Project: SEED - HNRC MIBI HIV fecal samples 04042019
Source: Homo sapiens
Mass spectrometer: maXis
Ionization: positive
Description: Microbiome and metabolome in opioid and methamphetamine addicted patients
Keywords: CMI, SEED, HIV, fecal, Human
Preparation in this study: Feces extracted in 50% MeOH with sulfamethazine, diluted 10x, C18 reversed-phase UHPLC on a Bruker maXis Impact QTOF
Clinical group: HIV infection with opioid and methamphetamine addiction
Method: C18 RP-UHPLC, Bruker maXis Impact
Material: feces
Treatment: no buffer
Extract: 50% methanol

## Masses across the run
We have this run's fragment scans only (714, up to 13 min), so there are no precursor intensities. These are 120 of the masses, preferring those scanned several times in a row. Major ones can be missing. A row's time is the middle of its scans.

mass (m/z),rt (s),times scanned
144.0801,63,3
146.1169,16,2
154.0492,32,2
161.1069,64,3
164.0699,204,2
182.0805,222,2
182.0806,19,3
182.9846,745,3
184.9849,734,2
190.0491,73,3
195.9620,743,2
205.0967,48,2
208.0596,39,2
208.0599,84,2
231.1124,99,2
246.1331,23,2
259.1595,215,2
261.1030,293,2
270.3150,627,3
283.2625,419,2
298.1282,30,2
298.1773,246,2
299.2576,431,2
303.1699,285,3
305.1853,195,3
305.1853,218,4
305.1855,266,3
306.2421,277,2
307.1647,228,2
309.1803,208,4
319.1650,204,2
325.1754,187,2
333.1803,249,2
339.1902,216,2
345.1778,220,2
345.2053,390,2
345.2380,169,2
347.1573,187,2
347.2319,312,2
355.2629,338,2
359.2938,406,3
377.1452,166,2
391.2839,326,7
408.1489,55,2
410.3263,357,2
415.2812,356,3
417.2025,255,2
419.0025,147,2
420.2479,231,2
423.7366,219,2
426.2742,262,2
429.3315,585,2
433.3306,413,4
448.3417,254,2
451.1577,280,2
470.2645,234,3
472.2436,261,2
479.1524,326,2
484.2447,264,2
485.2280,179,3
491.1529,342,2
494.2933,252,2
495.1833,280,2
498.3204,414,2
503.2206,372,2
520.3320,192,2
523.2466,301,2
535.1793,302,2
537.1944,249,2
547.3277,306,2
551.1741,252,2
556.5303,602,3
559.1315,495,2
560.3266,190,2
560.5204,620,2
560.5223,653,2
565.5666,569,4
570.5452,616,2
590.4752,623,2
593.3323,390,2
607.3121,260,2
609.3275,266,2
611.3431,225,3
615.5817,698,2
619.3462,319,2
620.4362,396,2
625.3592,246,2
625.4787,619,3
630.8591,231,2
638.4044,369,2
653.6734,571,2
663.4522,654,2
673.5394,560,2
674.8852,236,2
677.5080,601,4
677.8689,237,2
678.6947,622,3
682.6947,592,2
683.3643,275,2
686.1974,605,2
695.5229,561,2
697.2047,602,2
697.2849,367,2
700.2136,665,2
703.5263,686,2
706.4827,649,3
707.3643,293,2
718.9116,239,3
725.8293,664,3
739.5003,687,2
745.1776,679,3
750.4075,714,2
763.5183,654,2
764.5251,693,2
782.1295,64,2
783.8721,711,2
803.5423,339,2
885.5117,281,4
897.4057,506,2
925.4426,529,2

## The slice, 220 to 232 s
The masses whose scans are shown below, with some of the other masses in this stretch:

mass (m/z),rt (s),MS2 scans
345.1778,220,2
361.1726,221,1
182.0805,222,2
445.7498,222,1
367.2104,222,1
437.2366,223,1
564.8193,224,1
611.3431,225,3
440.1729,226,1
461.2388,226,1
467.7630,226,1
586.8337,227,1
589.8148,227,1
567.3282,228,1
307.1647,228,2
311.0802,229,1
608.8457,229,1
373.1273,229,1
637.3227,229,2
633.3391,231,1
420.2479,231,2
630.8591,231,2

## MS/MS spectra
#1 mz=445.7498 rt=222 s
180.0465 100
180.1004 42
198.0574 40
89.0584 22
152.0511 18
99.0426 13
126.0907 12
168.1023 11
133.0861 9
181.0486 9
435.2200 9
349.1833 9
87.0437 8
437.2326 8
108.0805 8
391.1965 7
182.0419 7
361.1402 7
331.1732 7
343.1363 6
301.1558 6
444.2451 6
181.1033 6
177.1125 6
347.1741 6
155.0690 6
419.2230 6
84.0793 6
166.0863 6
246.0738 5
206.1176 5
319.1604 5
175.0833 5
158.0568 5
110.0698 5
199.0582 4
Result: Low-mass fragments fit 166.0863 C9H12NO2+, 133.0861 C6H13O3+, 126.0907 C7H12NO+, 108.0805 C7H10N+, 87.0437 C4H7O2+.

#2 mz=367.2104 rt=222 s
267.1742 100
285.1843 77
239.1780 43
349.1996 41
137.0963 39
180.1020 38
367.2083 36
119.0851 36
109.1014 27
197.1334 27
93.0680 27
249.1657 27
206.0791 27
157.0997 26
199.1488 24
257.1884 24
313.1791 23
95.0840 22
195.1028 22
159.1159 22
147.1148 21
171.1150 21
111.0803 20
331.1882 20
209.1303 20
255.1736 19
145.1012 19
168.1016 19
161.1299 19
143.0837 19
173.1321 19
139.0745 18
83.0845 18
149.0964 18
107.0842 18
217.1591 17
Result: Likely formula C20H30O6 ([M+H]+, ion C20H31O6+). (p = 0.91).
Fragment ions: 83.0845 C6H11+; 107.0842 C8H11+; 109.1014 C8H13+; 111.0803 C7H11O+; 119.0851 C9H11+; 137.0963 C9H13O+; 139.0745 C8H11O2+; 145.1012 C11H13+; 149.0964 C10H13O+; 157.0997 C12H13+; 159.1159 C12H15+; 173.1321 C13H17+ (C7H14O6 lost); 239.1780 C18H23+; 255.1736 C18H23O+; 257.1884 C18H25O+ (C2H6O5 lost); 267.1742 C19H23O+; 285.1843 C19H25O2+; 313.1791 C20H25O3+ (3 H2O lost); 331.1882 C20H27O4+ (2 H2O lost); 349.1996 C20H29O5+ (H2O lost); 367.2083 precursor

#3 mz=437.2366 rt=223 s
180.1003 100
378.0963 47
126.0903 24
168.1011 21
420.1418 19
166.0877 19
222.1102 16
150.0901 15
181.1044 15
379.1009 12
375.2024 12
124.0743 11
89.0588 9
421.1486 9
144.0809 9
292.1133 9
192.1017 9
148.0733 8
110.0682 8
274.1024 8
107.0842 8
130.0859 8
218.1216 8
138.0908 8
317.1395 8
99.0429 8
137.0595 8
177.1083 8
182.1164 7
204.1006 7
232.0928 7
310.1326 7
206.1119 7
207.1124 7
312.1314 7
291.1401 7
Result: Low-mass fragments fit 144.0809 C10H10N+, 138.0908 C8H12NO+, 130.0859 C6H12NO2+, 89.0588 C4H9O2+.

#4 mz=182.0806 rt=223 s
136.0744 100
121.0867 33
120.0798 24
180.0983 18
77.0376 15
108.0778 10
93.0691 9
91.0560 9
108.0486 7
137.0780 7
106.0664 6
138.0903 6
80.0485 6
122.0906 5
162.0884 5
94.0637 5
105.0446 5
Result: Ion formula probably C9H12NO3+. May be an in-source fragment. (p = 0.60).
Fragment ions: 77.0376 C6H5+ (C3H7NO3 lost); 80.0485 C5H6N+ (C4H6O3 lost); 93.0691 C7H9+ (C2H3NO3 lost); 120.0798 C8H10N+ (CH2O3 lost); 136.0744 C8H10NO+ (CH2O2 lost); 138.0903 C8H12NO+ (CO2 lost)

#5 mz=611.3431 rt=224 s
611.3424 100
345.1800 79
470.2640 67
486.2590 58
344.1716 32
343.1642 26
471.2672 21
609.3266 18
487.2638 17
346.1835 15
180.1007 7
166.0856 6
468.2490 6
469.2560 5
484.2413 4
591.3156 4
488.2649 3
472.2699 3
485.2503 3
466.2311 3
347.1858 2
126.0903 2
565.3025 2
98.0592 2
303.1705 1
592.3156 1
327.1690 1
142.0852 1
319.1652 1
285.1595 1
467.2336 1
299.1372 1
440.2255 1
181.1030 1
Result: Ion formula probably C33H47N4O7+. This spectrum alone may not be enough to confirm it. (p = 0.61).
Fragment ions: 166.0856 C9H12NO2+; 180.1007 C10H14NO2+; 343.1642 C19H23N2O4+; 344.1716 C19H24N2O4+•; 345.1800 C19H25N2O4+; 469.2560 C28H37O6+ (C5H10N4O lost); 470.2640 C26H36N3O5+ (C7H11NO2 lost); 484.2413 C26H34N3O6+ (C7H13NO lost); 486.2590 C26H36N3O6+ (C7H11NO lost); 611.3424 precursor

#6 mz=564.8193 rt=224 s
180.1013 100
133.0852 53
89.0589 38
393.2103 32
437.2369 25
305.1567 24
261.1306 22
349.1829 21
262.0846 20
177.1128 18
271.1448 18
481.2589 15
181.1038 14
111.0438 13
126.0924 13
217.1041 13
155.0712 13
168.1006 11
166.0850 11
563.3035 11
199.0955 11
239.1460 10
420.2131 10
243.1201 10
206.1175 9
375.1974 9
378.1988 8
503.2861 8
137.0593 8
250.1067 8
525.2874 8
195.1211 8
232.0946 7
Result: Low-mass fragments fit 111.0438 C6H7O2+, 89.0589 C4H9O2+. Possible markers: 89.0589 (polyethylene glycol unit).

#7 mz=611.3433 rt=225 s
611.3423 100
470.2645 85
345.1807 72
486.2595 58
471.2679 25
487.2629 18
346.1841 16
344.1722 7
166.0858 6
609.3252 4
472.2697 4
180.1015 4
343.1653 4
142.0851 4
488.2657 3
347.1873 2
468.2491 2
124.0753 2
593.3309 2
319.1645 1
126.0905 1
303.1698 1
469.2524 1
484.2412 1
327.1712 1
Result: Ion formula probably C33H47N4O7+. A better scan would help confirm this. (p = 0.62).
Fragment ions: 142.0851 C7H12NO2+; 166.0858 C9H12NO2+; 180.1015 C10H14NO2+; 343.1653 C19H23N2O4+; 345.1807 C19H25N2O4+; 611.3423 precursor

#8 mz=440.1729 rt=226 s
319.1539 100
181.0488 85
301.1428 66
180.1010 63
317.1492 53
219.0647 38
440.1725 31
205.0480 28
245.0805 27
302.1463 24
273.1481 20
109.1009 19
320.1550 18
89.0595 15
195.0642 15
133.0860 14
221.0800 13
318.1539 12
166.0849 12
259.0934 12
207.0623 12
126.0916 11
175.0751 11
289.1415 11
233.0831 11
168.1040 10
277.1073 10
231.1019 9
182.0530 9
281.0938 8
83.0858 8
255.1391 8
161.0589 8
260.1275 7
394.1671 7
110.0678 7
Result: Ion formula probably C21H30NO7S+. (p = 0.69).
Fragment ions: 83.0858 C6H11+; 89.0595 C4H9O2+; 109.1009 C8H13+; 126.0916 C7H12NO+; 133.0860 C6H13O3+; 161.0589 C10H9O2+; 166.0849 C9H12NO2+; 175.0751 C11H11O2+; 180.1010 C10H14NO2+; 181.0488 C9H9O4+; 195.0642 C10H11O4+; 205.0480 C11H9O4+; 219.0647 C12H11O4+; 221.0800 C12H13O4+; 233.0831 C10H17O4S+; 245.0805 C14H13O4+ (C7H17NO3S lost); 255.1391 C14H23O2S+ (C7H7NO5 lost); 260.1275 C15H18NO3+ (C6H12O4S lost); 273.1481 C17H21O3+ (C4H9NO4S lost); 277.1073 C18H15NO2+•; 289.1415 C17H21O4+ (C4H9NO3S lost); 301.1428 C18H21O4+ (C3H9NO3S lost); 319.1539 C18H23O5+ (C3H7NO2S lost); 394.1671 C20H28NO5S+ (CH2O2 lost); 440.1725 precursor

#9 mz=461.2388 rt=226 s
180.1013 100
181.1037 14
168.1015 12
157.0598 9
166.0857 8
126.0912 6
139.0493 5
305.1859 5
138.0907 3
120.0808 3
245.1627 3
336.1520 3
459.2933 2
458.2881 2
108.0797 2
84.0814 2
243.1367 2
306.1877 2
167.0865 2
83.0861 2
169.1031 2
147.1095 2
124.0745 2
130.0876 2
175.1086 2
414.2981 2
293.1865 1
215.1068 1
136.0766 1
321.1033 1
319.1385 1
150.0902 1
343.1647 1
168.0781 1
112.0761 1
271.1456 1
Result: Formula candidates: C23H33N4O6+ 0.10. Low-mass fragments fit 157.0598 C6H9N2O3+, 126.0912 C7H12NO+.

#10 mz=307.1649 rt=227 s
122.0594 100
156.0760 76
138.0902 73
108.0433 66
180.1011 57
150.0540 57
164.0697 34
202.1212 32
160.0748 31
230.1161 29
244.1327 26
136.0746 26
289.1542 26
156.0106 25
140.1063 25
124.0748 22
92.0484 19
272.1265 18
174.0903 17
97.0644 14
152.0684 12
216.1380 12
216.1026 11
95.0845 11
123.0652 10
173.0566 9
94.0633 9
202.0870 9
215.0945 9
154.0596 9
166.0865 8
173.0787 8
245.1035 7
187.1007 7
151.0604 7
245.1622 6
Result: Likely formula C16H22N2O4 ([M+H]+, ion C16H23N2O4+). A better scan would help confirm this. (p = 0.82).
Fragment ions: 92.0484 C6H6N+; 95.0845 C7H11+; 97.0644 C6H9O+; 108.0433 C6H6NO+ (C10H17NO3 lost); 122.0594 C7H8NO+ (C9H15NO3 lost); 124.0748 C7H10NO+ (C9H13NO3 lost); 136.0746 C8H10NO+ (C8H13NO3 lost); 138.0902 C8H12NO+ (C8H11NO3 lost); 140.1063 C8H14NO+ (C8H9NO3 lost); 150.0540 C8H8NO2+ (C8H15NO2 lost); 160.0748 C10H10NO+ (C6H13NO3 lost); 164.0697 C9H10NO2+ (C7H13NO2 lost); 166.0865 C9H12NO2+ (C7H11NO2 lost); 174.0903 C11H12NO+ (C5H11NO3 lost); 180.1011 C10H14NO2+ (C6H9NO2 lost); 202.1212 C13H16NO+ (C3H7NO3 lost); 216.1380 C14H18NO+ (C2H5NO3 lost); 230.1161 C14H16NO2+ (C2H7NO2 lost); 244.1327 C15H18NO2+ (CH5NO2 lost); 272.1265 C16H18NO3+ (H2O + NH3 lost); 289.1542 C16H21N2O3+ (H2O lost)

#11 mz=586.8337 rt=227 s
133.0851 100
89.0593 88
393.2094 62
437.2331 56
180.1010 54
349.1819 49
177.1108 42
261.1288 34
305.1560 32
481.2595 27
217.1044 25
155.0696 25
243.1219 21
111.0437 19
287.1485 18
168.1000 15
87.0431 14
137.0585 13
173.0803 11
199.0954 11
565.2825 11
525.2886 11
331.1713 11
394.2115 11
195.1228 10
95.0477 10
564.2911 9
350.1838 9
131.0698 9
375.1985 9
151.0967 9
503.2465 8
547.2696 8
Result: Low-mass fragments fit 155.0696 C8H11O3+, 131.0698 C6H11O3+, 111.0437 C6H7O2+, 89.0593 C4H9O2+, 87.0431 C4H7O2+. Possible markers: 89.0593 (polyethylene glycol unit).

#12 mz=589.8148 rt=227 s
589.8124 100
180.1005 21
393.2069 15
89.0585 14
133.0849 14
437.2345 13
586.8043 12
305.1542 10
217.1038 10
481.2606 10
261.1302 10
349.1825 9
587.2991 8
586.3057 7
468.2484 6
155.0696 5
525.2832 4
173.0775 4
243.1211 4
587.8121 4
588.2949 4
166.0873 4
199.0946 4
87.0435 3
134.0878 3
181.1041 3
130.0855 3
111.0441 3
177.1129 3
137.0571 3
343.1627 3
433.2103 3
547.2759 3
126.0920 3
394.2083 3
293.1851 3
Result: Low-mass fragments fit 155.0696 C8H11O3+, 111.0441 C6H7O2+, 89.0585 C4H9O2+, 87.0435 C4H7O2+. Possible markers: 89.0585 (polyethylene glycol unit).

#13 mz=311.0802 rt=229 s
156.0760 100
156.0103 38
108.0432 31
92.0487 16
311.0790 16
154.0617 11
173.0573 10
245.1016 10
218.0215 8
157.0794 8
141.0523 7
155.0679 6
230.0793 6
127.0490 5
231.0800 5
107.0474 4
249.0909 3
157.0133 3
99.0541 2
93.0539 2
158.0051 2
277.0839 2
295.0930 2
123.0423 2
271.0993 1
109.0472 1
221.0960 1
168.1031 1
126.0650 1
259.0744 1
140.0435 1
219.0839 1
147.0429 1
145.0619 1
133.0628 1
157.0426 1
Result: [M+H]+ of C12H14N4O4S, probably Sulfadimethoxine, COc1cc(NS(=O)(=O)c2ccc(N)cc2)nc(OC)n1. (p = 0.78).
Fragment ions: 92.0487 C6H6N+ from *c1ccc(N)cc1; 108.0432 C6H6NO+; 127.0490 C5H7N2O2+ (C7H8N2O2S lost); 154.0617 C8H10O3+•; 156.0103 C6H6NO2S+ from *S(=O)(=O)c1ccc(N)cc1; 156.0760 C6H10N3O2+ from *Nc1cc(OC)nc(OC)n1; 173.0573 C9H7N3O+•; 218.0215 C6H8N3O4S+ from *S(=O)(=O)Nc1cc(OC)nc(OC)n1; 245.1016 C12H13N4O2+ (H2O2S lost); 311.0790 precursor
Ranked candidates for C12H14N4O4S [M+H]+: Sulfadimethoxine, COc1cc(NS(=O)(=O)c2ccc(N)cc2)nc(OC)n1, p=0.78; sulphamoprine, COc1cc(OC)nc(NS(=O)(=O)c2ccc(N)cc2)n1, p=0.09; Sulfadoxine, COc1ncnc(NS(=O)(=O)c2ccc(N)cc2)c1OC, p=0.05; not listed, p=0.08

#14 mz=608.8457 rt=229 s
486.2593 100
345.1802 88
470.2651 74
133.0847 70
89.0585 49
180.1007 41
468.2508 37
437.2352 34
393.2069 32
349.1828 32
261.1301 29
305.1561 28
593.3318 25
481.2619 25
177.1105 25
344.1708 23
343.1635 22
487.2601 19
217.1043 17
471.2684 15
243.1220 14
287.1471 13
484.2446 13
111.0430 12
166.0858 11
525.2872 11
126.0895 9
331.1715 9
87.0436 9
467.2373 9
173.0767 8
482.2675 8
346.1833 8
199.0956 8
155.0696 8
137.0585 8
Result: Low-mass fragments fit 155.0696 C8H11O3+, 87.0436 C4H7O2+.

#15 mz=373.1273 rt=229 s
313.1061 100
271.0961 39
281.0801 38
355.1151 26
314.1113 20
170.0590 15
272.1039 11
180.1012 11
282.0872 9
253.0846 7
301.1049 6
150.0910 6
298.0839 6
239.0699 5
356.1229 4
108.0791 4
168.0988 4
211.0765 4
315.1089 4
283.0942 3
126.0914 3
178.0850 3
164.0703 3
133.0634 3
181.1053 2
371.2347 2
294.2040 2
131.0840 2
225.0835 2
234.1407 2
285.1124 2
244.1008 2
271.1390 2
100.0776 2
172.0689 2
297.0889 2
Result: Ion formula probably C20H21O7+. (p = 0.77).
Fragment ions: 239.0699 C15H11O3+ (C5H10O4 lost); 253.0846 C16H13O3+ (C4H8O4 lost); 271.0961 C16H15O4+ (C4H6O3 lost); 272.1039 C16H16O4+•; 281.0801 C17H13O4+ (C3H8O3 lost); 301.1049 C17H17O5+ (C3H4O2 lost); 313.1061 C18H17O5+ (C2H4O2 lost); 355.1151 C20H19O6+ (H2O lost)

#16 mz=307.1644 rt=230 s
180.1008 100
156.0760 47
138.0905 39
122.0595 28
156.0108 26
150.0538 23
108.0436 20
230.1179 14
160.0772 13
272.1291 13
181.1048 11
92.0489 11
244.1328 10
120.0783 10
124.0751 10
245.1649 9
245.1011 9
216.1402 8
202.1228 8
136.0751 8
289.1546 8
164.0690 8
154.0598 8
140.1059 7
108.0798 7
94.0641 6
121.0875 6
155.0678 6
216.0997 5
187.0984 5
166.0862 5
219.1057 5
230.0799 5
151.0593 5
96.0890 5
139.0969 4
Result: Likely formula C16H22N2O4 ([M+H]+, ion C16H23N2O4+). A better scan would help confirm this. (p = 0.82).
Fragment ions: 92.0489 C6H6N+; 94.0641 C6H8N+; 108.0436 C6H6NO+ (C10H17NO3 lost); 108.0798 C7H10N+ (C9H13NO4 lost); 122.0595 C7H8NO+ (C9H15NO3 lost); 124.0751 C7H10NO+ (C9H13NO3 lost); 136.0751 C8H10NO+ (C8H13NO3 lost); 138.0905 C8H12NO+ (C8H11NO3 lost); 140.1059 C8H14NO+ (C8H9NO3 lost); 150.0538 C8H8NO2+ (C8H15NO2 lost); 164.0690 C9H10NO2+ (C7H13NO2 lost); 166.0862 C9H12NO2+ (C7H11NO2 lost); 180.1008 C10H14NO2+ (C6H9NO2 lost); 202.1228 C13H16NO+ (C3H7NO3 lost); 230.0799 C13H12NO3+; 244.1328 C15H18NO2+ (CH5NO2 lost); 245.1649 C15H21N2O+ (CH2O3 lost); 289.1546 C16H21N2O3+ (H2O lost)

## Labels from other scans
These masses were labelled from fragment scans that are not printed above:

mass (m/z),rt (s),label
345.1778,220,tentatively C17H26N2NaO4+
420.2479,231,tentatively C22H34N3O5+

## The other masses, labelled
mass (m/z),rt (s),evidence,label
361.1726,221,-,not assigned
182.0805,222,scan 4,tentatively C9H12NO3+
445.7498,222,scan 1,not assigned
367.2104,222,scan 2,probably C20H30O6 [M+H]+
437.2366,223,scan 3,not assigned
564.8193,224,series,"likely an ethoxylated polymer, in a series 44.026 Da apart in neutral mass"
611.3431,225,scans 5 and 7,tentatively C33H47N4O7+
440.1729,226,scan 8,tentatively C21H30NO7S+
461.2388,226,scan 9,not assigned
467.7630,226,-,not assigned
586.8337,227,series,"likely an ethoxylated polymer, in a series 44.026 Da apart in neutral mass"
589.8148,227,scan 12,not assigned
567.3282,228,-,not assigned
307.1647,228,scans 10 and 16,probably C16H22N2O4 [M+H]+
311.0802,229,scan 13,"likely Sulfadimethoxine, C12H14N4O4S [M+H]+, often an added standard"
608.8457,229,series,"likely an ethoxylated polymer, in a series 44.026 Da apart in neutral mass"
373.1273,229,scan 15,tentatively C20H21O7+
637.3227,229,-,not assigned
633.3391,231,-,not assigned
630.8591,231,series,"likely an ethoxylated polymer, in a series 44.026 Da apart in neutral mass"